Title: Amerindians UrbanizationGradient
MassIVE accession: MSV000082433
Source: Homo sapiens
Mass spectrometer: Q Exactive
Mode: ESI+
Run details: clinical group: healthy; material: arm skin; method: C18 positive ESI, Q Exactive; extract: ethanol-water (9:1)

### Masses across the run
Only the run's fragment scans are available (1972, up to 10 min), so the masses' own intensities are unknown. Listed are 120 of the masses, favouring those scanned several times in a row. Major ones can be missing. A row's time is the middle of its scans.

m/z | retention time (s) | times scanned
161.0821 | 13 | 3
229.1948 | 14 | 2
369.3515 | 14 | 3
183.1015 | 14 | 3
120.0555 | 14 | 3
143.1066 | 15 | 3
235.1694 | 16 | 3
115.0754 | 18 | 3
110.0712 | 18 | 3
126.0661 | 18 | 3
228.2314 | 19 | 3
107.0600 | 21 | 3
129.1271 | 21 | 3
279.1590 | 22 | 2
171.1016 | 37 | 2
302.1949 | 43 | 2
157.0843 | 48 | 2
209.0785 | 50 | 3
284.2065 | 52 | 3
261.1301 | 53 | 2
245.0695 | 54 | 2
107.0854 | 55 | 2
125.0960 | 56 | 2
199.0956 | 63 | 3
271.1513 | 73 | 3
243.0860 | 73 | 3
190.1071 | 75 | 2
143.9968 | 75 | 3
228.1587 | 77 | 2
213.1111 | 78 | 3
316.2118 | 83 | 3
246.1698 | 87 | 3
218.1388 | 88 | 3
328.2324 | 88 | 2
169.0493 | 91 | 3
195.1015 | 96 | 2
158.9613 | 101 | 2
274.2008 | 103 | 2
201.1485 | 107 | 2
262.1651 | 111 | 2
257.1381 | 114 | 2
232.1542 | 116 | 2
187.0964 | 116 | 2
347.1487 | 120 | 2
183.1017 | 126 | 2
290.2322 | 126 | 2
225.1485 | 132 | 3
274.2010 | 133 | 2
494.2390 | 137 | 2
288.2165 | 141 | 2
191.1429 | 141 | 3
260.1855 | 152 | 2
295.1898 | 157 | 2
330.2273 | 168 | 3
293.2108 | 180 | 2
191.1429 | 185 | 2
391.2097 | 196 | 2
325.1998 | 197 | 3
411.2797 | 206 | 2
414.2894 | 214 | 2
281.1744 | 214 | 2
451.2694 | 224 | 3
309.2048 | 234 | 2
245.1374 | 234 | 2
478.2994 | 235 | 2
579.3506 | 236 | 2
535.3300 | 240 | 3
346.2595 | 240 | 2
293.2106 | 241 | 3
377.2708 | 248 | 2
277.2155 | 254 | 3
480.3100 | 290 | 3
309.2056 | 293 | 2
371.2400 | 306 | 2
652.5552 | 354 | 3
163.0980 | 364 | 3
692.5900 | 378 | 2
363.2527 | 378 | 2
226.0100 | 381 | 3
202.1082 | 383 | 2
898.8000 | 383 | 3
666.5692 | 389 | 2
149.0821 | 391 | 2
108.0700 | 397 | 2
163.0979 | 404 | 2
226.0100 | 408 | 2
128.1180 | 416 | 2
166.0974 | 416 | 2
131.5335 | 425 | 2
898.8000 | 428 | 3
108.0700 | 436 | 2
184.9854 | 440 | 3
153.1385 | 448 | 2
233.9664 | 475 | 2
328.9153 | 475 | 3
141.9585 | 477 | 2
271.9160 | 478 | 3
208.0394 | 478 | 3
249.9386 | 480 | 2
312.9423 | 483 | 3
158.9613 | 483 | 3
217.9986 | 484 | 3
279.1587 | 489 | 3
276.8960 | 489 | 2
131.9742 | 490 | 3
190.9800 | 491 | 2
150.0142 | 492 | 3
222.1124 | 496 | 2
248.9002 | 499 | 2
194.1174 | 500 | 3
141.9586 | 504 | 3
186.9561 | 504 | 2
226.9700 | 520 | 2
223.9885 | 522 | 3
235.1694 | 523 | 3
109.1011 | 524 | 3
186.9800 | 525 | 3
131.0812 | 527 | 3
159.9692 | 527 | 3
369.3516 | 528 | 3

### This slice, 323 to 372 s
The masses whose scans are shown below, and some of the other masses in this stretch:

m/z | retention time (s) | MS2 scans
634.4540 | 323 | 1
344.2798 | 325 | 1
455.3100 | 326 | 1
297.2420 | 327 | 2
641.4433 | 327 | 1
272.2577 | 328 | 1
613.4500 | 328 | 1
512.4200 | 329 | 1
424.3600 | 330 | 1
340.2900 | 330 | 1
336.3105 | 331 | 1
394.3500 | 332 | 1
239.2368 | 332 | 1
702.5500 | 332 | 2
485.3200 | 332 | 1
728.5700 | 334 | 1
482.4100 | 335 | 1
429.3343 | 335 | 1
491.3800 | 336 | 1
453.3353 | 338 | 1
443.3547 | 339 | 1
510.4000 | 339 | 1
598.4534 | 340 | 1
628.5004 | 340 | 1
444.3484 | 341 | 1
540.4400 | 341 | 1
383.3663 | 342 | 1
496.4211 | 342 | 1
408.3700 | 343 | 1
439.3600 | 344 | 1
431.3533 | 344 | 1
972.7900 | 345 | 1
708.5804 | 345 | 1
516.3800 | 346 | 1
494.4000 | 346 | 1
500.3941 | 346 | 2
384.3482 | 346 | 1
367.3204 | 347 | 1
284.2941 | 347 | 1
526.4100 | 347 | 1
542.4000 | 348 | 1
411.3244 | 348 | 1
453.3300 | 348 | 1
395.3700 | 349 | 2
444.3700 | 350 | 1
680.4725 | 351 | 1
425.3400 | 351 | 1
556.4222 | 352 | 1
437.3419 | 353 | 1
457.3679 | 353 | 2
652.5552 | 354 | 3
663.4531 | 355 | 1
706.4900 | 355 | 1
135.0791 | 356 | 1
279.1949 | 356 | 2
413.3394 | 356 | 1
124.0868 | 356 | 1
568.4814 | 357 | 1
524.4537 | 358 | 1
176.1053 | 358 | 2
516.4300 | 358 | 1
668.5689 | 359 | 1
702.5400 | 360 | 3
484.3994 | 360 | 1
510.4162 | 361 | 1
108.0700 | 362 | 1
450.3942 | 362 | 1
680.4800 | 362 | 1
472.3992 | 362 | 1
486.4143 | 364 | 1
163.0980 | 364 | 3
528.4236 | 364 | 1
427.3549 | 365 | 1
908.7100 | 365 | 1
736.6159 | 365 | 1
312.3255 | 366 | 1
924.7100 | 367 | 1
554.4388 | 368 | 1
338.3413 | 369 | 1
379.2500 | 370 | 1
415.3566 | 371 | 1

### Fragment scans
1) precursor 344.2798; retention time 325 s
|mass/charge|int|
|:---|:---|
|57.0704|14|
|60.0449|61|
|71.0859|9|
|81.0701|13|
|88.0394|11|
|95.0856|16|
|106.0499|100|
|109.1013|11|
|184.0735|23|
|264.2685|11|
[M+H]+ of C19H37NO4. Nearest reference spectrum Ser-C16:0, CCCCCCCCCCCCCCCC(=O)NC(CO)C(=O)O; the fit is partial, so an isomer is as likely. The spectrum does not place double bonds or branches.
Annotated peaks: 109.1013 C8H13+ | 106.0499 C3H8NO3+ | 95.0856 C7H11+ | 88.0394 C3H6NO2+ | 81.0701 C6H9+ | 71.0859 C5H11+ | 60.0449 C2H6NO+ | 57.0704 C4H9+

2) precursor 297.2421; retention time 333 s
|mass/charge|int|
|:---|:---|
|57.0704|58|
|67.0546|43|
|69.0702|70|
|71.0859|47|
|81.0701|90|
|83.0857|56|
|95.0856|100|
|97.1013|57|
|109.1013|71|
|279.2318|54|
Tentatively the lipid FA 18:1;O2 (C18H34O4, [M+H-H2O]+).
Annotated peaks: 279.2318 C18H31O2+ (loss of H2O) | 109.1013 C8H13+ (loss of C10H20O3) | 97.1013 C7H13+ | 95.0856 C7H11+ | 83.0857 C6H11+ | 81.0701 C6H9+ | 71.0859 C5H11+ | 69.0702 C5H9+ | 67.0546 C5H7+ | 57.0704 C4H9+

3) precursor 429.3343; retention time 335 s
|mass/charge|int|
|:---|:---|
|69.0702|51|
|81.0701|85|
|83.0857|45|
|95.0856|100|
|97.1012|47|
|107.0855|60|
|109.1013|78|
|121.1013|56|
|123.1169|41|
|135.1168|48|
C28H44O3, [M+H]+: Ergosterol peroxide or an isomer (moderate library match). C(C)(C=CC(C)C1CCC2C1(C)CCC1C23C=CC2(CC(O)CCC12C)OO3)C(C)C. (Lipids and lipid-like molecules > Steroids and steroid derivatives).
Annotated peaks: 135.1168 C10H15+ | 123.1169 C9H15+ | 109.1013 C8H13+ | 107.0855 C8H11+ | 97.1012 C7H13+ | 95.0856 C7H11+ | 83.0857 C6H11+ | 81.0701 C6H9+ | 69.0702 C5H9+

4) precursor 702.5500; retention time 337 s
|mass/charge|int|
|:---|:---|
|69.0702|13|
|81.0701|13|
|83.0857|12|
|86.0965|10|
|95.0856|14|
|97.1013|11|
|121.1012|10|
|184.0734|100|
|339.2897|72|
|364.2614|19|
Low-mass fragments fit 97.1013 C7H13+, 95.0856 C7H11+, 86.0965 C5H12N+, 83.0857 C6H11+, 81.0701 C6H9+, 69.0702 C5H9+. No confident formula. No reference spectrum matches.

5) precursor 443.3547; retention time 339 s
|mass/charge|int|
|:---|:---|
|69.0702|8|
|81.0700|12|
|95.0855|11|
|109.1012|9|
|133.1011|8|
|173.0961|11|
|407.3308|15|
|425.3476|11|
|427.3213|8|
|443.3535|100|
Ion formula C29H47O3+; adduct and structure open. Likely class: Steroids and steroid derivatives. This scan alone may not settle the call.
Annotated peaks: 443.3535 C29H47O3+ precursor | 427.3213 C28H43O3+ (loss of CH4) | 407.3308 C29H43O+ (loss of 2 H2O) | 173.0961 C12H13O+ | 109.1012 C8H13+ | 95.0855 C7H11+ | 81.0700 C6H9+ | 69.0702 C5H9+

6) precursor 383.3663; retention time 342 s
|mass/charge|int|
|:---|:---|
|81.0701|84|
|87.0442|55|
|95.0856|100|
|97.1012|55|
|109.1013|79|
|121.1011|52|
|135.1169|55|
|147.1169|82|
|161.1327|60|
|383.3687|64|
Ion formula C28H47+; adduct and structure open. Likely class: Steroids and steroid derivatives.
Structure candidates, most likely first: Campesterol, CC(C)C(C)CCC(C)C1CCC2C3CC=C4CC(O)CCC4(C)C3CCC12C as [M+H-H2O]+ (0.26) | 6alpha-hydroxycampestanol, CC(C)C(C)CCC(C)C1CCC2C3CC(O)C4CC(O)CCC4(C)C3CCC12C as [M+H-2H2O]+ (0.04) | other (0.70)
Annotated peaks: 383.3687 C28H47+ precursor | 161.1327 C12H17+ | 147.1169 C11H15+ | 135.1169 C10H15+ | 109.1013 C8H13+ | 97.1012 C7H13+ | 95.0856 C7H11+ | 81.0701 C6H9+

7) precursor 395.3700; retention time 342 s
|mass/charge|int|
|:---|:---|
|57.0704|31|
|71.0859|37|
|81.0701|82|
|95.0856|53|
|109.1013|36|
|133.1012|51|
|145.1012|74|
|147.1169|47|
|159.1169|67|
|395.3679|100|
Ion C29H47+, likely [M+H-2H2O]+ of C29H50O2; structure open. Likely class: Steroids and steroid derivatives.
Annotated peaks: 395.3679 C29H47+ precursor | 159.1169 C12H15+ | 147.1169 C11H15+ | 145.1012 C11H13+ | 109.1013 C8H13+ | 95.0856 C7H11+ | 81.0701 C6H9+ | 71.0859 C5H11+ | 57.0704 C4H9+

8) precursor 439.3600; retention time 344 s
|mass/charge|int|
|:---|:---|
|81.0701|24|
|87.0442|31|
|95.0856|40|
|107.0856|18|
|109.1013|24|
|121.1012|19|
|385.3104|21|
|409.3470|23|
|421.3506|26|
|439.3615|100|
Mass differences fit H2O to 421.3506. Low-mass fragments fit 109.1013 C8H13+, 107.0856 C8H11+, 95.0856 C7H11+, 87.0442 C4H7O2+, 81.0701 C6H9+. No confident formula. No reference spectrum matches.

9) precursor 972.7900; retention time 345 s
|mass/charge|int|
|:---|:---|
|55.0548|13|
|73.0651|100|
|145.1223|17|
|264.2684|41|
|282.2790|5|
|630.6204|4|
Low-mass fragments fit 73.0651 C4H9O+, 55.0548 C4H7+. No confident formula. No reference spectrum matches.

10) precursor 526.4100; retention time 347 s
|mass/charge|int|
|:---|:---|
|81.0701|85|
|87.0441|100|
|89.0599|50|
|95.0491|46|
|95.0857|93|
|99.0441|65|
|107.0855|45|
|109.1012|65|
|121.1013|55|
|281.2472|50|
Ion formula C30H56NO6+; adduct and structure open.
Annotated peaks: 281.2472 C18H33O2+ | 109.1012 C8H13+ | 107.0855 C8H11+ | 99.0441 C5H7O2+ | 95.0857 C7H11+ | 95.0491 C6H7O+ | 87.0441 C4H7O2+ | 81.0701 C6H9+

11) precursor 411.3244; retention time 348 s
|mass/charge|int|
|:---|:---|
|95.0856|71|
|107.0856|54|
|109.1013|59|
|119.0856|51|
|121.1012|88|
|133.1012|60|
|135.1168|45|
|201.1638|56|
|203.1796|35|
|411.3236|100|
Ion formula C28H43O2+; adduct and structure open.
Annotated peaks: 411.3236 C28H43O2+ precursor | 203.1796 C15H23+ | 201.1638 C15H21+ | 135.1168 C10H15+ | 119.0856 C9H11+ | 109.1013 C8H13+ | 107.0856 C8H11+ | 95.0856 C7H11+

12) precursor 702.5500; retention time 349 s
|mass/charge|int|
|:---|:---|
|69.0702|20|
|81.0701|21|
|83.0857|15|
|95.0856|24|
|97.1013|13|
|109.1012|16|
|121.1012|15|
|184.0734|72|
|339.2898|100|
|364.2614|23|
Low-mass fragments fit 109.1012 C8H13+, 97.1013 C7H13+, 95.0856 C7H11+, 83.0857 C6H11+, 81.0701 C6H9+, 69.0702 C5H9+. No confident formula. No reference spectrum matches.

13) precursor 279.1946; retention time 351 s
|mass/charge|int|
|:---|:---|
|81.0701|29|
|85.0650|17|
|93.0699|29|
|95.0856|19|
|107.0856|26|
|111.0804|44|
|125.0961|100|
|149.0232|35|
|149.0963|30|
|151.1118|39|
Ion formula C17H27O3+; adduct and structure open.
Annotated peaks: 151.1118 C10H15O+ (loss of C7H12O2) | 149.0963 C10H13O+ (loss of C7H14O2) | 111.0804 C7H11O+ (loss of C10H16O2) | 107.0856 C8H11+ (loss of C9H16O3) | 95.0856 C7H11+ (loss of C10H16O3) | 93.0699 C7H9+ (loss of C10H18O3) | 85.0650 C5H9O+ (loss of C12H18O2) | 81.0701 C6H9+ (loss of C11H18O3)

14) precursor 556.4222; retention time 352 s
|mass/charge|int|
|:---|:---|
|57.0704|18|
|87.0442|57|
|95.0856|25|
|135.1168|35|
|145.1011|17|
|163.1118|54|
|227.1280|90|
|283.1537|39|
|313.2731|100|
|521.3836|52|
Ion C31H58NO7+, likely [M+NH4]+ of C31H54O7; structure open. Likely class: Glycerolipids.
Annotated peaks: 521.3836 C31H53O6+ (loss of H2O + NH3) | 313.2731 C19H37O3+ | 283.1537 C15H23O5+ | 227.1280 C12H19O4+ | 163.1118 C11H15O+ | 145.1011 C11H13+ | 135.1168 C10H15+ | 95.0856 C7H11+ | 87.0442 C4H7O2+ | 57.0704 C4H9+

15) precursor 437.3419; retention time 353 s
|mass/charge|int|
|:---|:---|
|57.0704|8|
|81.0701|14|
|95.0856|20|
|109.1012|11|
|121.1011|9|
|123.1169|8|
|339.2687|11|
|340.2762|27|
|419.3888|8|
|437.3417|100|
Ion formula C30H45O2+; adduct and structure open.
Annotated peaks: 437.3417 C30H45O2+ precursor | 340.2762 C24H36O+• | 339.2687 C24H35O+ (loss of C6H10O) | 123.1169 C9H15+ | 109.1012 C8H13+ | 95.0856 C7H11+ | 81.0701 C6H9+ | 57.0704 C4H9+

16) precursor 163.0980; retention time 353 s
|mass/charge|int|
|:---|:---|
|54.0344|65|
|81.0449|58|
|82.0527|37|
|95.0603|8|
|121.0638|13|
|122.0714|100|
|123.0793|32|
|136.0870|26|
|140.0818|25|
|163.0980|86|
Ion formula C8H11N4+; adduct and structure open.
Annotated peaks: 163.0980 C8H11N4+ precursor | 136.0870 C7H10N3+ (loss of HCN) | 122.0714 C6H8N3+ (loss of C2H3N) | 121.0638 C6H7N3+• | 95.0603 C5H7N2+ (loss of C3H4N2) | 81.0449 C4H5N2+ (loss of C4H6N2) | 54.0344 C3H4N+ (loss of C5H7N3)

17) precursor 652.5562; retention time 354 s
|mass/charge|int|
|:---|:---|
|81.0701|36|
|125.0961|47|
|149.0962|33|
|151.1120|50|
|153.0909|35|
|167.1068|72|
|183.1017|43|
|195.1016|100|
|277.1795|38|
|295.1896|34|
Low-mass fragments fit 81.0701 C6H9+. No confident formula. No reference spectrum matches.

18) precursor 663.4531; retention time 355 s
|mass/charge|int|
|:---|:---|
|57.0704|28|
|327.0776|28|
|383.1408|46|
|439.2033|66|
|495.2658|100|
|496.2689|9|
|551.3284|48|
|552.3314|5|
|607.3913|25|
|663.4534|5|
Ion formula C42H64O4P+; adduct and structure open. Likely class: Organic phosphoric acids and derivatives.
Annotated peaks: 663.4534 C42H64O4P+ precursor | 607.3913 C38H56O4P+ (loss of C4H8) | 551.3284 C34H48O4P+ (loss of C8H16) | 495.2658 C30H40O4P+ (loss of C12H24) | 439.2033 C26H32O4P+ | 383.1408 C22H24O4P+ | 327.0776 C18H16O4P+ | 57.0704 C4H9+

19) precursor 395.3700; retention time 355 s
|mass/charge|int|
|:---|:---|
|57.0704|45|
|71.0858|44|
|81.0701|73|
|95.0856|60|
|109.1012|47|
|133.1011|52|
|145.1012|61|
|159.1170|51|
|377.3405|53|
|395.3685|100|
Ion C29H47+, likely [M+H-2H2O]+ of C29H50O2; structure open.
Annotated peaks: 395.3685 C29H47+ precursor | 159.1170 C12H15+ | 145.1012 C11H13+ | 109.1012 C8H13+ | 95.0856 C7H11+ | 81.0701 C6H9+ | 71.0858 C5H11+ | 57.0704 C4H9+

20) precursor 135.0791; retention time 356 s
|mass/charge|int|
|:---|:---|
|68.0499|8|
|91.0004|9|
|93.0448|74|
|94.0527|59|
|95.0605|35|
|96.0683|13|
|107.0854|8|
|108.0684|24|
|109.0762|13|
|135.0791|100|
Mass differences fit HCN to 108.0684, CO to 107.0854. Low-mass fragments fit 107.0854 C8H11+, 95.0605 C5H7N2+, 93.0448 C5H5N2+, 68.0499 C4H6N+. No confident formula. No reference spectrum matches.

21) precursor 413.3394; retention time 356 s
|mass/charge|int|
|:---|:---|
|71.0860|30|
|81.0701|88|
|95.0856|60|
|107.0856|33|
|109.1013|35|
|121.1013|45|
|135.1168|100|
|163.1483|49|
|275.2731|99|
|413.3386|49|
Ion formula C28H45O2+; adduct and structure open.
Annotated peaks: 413.3386 C28H45O2+ precursor | 275.2731 C20H35+ (loss of C8H10O2) | 163.1483 C12H19+ | 135.1168 C10H15+ | 109.1013 C8H13+ | 107.0856 C8H11+ | 95.0856 C7H11+ | 81.0701 C6H9+ | 71.0860 C5H11+

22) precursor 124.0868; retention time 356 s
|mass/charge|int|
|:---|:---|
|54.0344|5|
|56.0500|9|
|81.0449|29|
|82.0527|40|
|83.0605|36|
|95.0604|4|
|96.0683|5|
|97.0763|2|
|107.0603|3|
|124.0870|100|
Ion formula C6H10N3+; adduct and structure open.
Annotated peaks: 124.0870 C6H10N3+ precursor | 107.0603 C6H7N2+ (loss of NH3) | 97.0763 C5H9N2+ (loss of HCN) | 95.0604 C5H7N2+ (loss of CH3N) | 83.0605 C4H7N2+ (loss of C2H3N) | 81.0449 C4H5N2+ (loss of C2H5N) | 56.0500 C3H6N+ (loss of C3H4N2) | 54.0344 C3H4N+ (loss of C3H6N2)

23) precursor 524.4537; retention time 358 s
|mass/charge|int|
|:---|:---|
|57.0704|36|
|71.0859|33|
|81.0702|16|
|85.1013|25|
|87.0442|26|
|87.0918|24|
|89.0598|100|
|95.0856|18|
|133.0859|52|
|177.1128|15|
Ion C28H62NO7+, likely [M+NH4]+ of C28H58O7; structure open.
Structure candidates for C28H58O7 [M+NH4]+, most likely first: CCCCCCCCCCCCCCCCOCCOCCOCCOCCOCCOCCO (0.49) | other (0.51)
Annotated peaks: 95.0856 C7H11+ | 87.0442 C4H7O2+ | 85.1013 C6H13+ | 81.0702 C6H9+ | 71.0859 C5H11+ | 57.0704 C4H9+

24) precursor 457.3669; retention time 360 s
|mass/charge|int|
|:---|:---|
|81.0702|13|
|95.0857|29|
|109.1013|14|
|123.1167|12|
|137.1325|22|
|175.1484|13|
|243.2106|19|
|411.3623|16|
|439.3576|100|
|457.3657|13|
Ion C30H49O3+, likely [M+H]+ of C30H48O3; structure open.
Annotated peaks: 457.3657 C30H49O3+ precursor | 439.3576 C30H47O2+ (loss of H2O) | 411.3623 C29H47O+ (loss of CH2O2) | 243.2106 C18H27+ | 175.1484 C13H19+ | 137.1325 C10H17+ | 123.1167 C9H15+ | 109.1013 C8H13+ | 95.0857 C7H11+ | 81.0702 C6H9+

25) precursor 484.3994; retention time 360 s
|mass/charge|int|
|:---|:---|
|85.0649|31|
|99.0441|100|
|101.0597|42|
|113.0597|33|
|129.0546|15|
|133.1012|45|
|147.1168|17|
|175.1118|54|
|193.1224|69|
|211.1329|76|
Ion C28H54NO5+, likely [M+NH4]+ of C28H50O5; structure open.
Annotated peaks: 211.1329 C12H19O3+ | 193.1224 C12H17O2+ | 175.1118 C12H15O+ | 147.1168 C11H15+ | 129.0546 C6H9O3+ | 113.0597 C6H9O2+ | 101.0597 C5H9O2+ | 99.0441 C5H7O2+ | 85.0649 C5H9O+

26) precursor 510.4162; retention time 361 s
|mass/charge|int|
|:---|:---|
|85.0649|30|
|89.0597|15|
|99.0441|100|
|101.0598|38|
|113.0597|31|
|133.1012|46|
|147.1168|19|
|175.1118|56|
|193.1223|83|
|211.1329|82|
Ion C30H56NO5+, likely [M+NH4]+ of C30H52O5; structure open.
Annotated peaks: 211.1329 C12H19O3+ | 193.1223 C12H17O2+ | 175.1118 C12H15O+ | 147.1168 C11H15+ | 113.0597 C6H9O2+ | 101.0598 C5H9O2+ | 99.0441 C5H7O2+ | 85.0649 C5H9O+

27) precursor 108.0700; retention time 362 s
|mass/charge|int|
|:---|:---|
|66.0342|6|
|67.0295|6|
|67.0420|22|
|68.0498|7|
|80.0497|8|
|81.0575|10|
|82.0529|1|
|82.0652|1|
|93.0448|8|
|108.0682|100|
Low-mass fragments fit 93.0448 C5H5N2+, 80.0497 C5H6N+, 68.0498 C4H6N+, 67.0295 C3H3N2+, 66.0342 C4H4N+. No confident formula. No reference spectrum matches.

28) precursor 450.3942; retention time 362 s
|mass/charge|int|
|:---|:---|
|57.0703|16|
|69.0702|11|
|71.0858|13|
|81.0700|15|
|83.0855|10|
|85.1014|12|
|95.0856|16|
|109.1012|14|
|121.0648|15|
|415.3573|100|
Ion formula C28H52NO3+; adduct and structure open.
Annotated peaks: 415.3573 C28H47O2+ (loss of H2O + NH3) | 121.0648 C8H9O+ | 109.1012 C8H13+ | 95.0856 C7H11+ | 85.1014 C6H13+ | 83.0855 C6H11+ | 81.0700 C6H9+ | 71.0858 C5H11+ | 69.0702 C5H9+ | 57.0703 C4H9+

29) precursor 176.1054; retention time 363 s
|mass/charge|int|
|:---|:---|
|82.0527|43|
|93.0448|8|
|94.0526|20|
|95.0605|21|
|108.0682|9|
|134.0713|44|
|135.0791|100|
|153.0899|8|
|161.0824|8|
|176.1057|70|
No confident formula. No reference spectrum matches.

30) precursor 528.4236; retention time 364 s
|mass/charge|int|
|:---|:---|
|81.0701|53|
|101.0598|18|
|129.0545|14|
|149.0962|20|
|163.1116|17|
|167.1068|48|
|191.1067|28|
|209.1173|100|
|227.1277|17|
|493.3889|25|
Ion C30H58NO6+, likely [M+NH4]+ of C30H54O6; structure open.
Annotated peaks: 493.3889 C30H53O5+ (loss of H2O + NH3) | 227.1277 C12H19O4+ | 209.1173 C12H17O3+ | 191.1067 C12H15O2+ | 167.1068 C10H15O2+ | 163.1116 C11H15O+ | 149.0962 C10H13O+ | 129.0545 C6H9O3+ | 101.0598 C5H9O2+ | 81.0701 C6H9+

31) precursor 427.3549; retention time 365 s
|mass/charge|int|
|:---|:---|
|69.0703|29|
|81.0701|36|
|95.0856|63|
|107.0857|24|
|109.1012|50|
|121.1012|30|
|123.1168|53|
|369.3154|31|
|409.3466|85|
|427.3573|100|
Ion formula C29H47O2+; adduct and structure open.
Annotated peaks: 427.3573 C29H47O2+ precursor | 409.3466 C29H45O+ (loss of H2O) | 369.3154 C26H41O+ (loss of C3H6O) | 123.1168 C9H15+ | 109.1012 C8H13+ | 107.0857 C8H11+ | 95.0856 C7H11+ | 81.0701 C6H9+ | 69.0703 C5H9+

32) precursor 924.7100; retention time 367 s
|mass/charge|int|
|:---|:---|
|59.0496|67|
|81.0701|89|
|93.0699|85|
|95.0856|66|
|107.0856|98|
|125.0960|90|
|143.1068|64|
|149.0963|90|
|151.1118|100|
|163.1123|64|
Low-mass fragments fit 163.1123 C11H15O+, 107.0856 C8H11+, 95.0856 C7H11+, 93.0699 C7H9+, 81.0701 C6H9+, 59.0496 C3H7O+. No confident formula. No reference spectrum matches.

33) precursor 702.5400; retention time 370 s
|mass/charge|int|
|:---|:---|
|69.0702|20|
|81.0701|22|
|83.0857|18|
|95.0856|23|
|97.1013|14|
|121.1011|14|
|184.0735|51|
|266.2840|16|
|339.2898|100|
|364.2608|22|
Ion formula C39H77NO7P+; adduct and structure open.
Annotated peaks: 364.2608 C18H39NO4P+ | 339.2898 C21H39O3+ | 266.2840 C18H36N+ | 184.0735 C5H15NO4P+ | 97.1013 C7H13+ | 95.0856 C7H11+ | 83.0857 C6H11+ | 81.0701 C6H9+ | 69.0702 C5H9+

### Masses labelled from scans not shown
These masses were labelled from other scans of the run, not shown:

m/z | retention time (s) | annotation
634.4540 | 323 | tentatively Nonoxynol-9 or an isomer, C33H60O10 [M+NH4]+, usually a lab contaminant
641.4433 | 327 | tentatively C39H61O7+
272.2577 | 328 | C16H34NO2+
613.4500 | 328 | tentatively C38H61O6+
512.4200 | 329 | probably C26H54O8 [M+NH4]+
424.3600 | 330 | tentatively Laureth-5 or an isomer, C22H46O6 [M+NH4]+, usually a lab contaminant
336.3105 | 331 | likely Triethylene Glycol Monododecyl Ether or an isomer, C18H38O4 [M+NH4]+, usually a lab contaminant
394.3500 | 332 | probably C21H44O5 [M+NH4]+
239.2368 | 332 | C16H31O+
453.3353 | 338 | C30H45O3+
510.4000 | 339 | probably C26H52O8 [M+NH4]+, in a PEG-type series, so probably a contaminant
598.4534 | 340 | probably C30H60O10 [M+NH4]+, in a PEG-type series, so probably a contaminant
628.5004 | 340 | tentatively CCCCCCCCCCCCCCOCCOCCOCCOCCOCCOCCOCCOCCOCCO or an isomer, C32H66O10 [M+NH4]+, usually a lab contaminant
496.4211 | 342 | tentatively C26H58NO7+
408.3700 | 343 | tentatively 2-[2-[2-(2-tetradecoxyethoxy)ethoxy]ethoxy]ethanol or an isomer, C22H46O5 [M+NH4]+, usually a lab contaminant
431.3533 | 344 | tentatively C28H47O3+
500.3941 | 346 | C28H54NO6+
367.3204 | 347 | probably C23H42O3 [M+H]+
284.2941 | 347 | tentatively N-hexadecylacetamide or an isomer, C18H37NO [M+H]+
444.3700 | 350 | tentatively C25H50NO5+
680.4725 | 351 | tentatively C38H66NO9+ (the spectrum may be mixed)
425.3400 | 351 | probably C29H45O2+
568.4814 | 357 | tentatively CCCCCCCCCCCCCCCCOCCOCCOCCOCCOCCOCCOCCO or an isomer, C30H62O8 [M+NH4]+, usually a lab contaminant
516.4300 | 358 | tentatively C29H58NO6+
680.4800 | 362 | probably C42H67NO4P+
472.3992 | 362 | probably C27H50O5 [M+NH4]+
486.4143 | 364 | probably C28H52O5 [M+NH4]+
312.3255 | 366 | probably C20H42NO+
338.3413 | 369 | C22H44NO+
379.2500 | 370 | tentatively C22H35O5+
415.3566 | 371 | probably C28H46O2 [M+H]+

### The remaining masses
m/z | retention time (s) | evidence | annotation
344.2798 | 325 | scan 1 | tentatively Ser-C16:0 or an isomer, C19H37NO4 [M+H]+
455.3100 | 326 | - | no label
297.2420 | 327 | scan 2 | tentatively FA 18:1;O2, C18H34O4 [M+H-H2O]+
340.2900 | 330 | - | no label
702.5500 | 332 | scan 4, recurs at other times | no label (perhaps background, or a peak's tail)
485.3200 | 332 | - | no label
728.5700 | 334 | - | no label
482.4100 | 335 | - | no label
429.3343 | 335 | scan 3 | tentatively Ergosterol peroxide or an isomer, C28H44O3 [M+H]+
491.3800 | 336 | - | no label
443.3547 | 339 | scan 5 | probably C29H47O3+
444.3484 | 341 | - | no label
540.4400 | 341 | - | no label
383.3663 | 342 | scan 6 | C28H47+
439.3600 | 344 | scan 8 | no label
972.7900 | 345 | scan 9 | no label
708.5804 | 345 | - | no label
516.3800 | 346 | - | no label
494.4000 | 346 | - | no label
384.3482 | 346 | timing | probably [M+NH4]+ of the molecule that gives 367.3204 (C23H42O3)
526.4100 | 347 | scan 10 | C30H56NO6+
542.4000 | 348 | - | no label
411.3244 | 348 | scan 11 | C28H43O2+
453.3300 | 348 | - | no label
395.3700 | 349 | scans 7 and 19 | probably C29H50O2 [M+H-2H2O]+
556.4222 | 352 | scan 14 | probably C31H54O7 [M+NH4]+
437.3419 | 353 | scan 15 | C30H45O2+
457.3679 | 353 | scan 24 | probably C30H48O3 [M+H]+
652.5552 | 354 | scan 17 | no label
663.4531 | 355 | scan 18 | C42H64O4P+
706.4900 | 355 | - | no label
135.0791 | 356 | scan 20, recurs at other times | no label (perhaps background, or a peak's tail)
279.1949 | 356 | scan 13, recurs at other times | C17H27O3+ (perhaps background, or a peak's tail)
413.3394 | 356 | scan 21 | C28H45O2+
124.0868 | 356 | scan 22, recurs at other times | C6H10N3+ (perhaps background, or a peak's tail)
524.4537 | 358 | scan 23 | probably C28H58O7 [M+NH4]+
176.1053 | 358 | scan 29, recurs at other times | no label (perhaps background, or a peak's tail)
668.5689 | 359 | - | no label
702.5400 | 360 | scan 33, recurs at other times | C39H77NO7P+ (perhaps background, or a peak's tail)
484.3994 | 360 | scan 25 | probably C28H50O5 [M+NH4]+
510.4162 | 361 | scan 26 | probably C30H52O5 [M+NH4]+
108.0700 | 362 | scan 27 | no label
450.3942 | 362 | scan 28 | C28H52NO3+
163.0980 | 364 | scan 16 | C8H11N4+
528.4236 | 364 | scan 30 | probably C30H54O6 [M+NH4]+
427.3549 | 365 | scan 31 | C29H47O2+
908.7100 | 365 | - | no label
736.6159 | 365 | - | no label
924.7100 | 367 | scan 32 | no label
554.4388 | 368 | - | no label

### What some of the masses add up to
- At 347 s, 2 masses probably come from one molecule, C23H42O3: 367.3204 [M+H]+ and 384.3482 [M+NH4]+.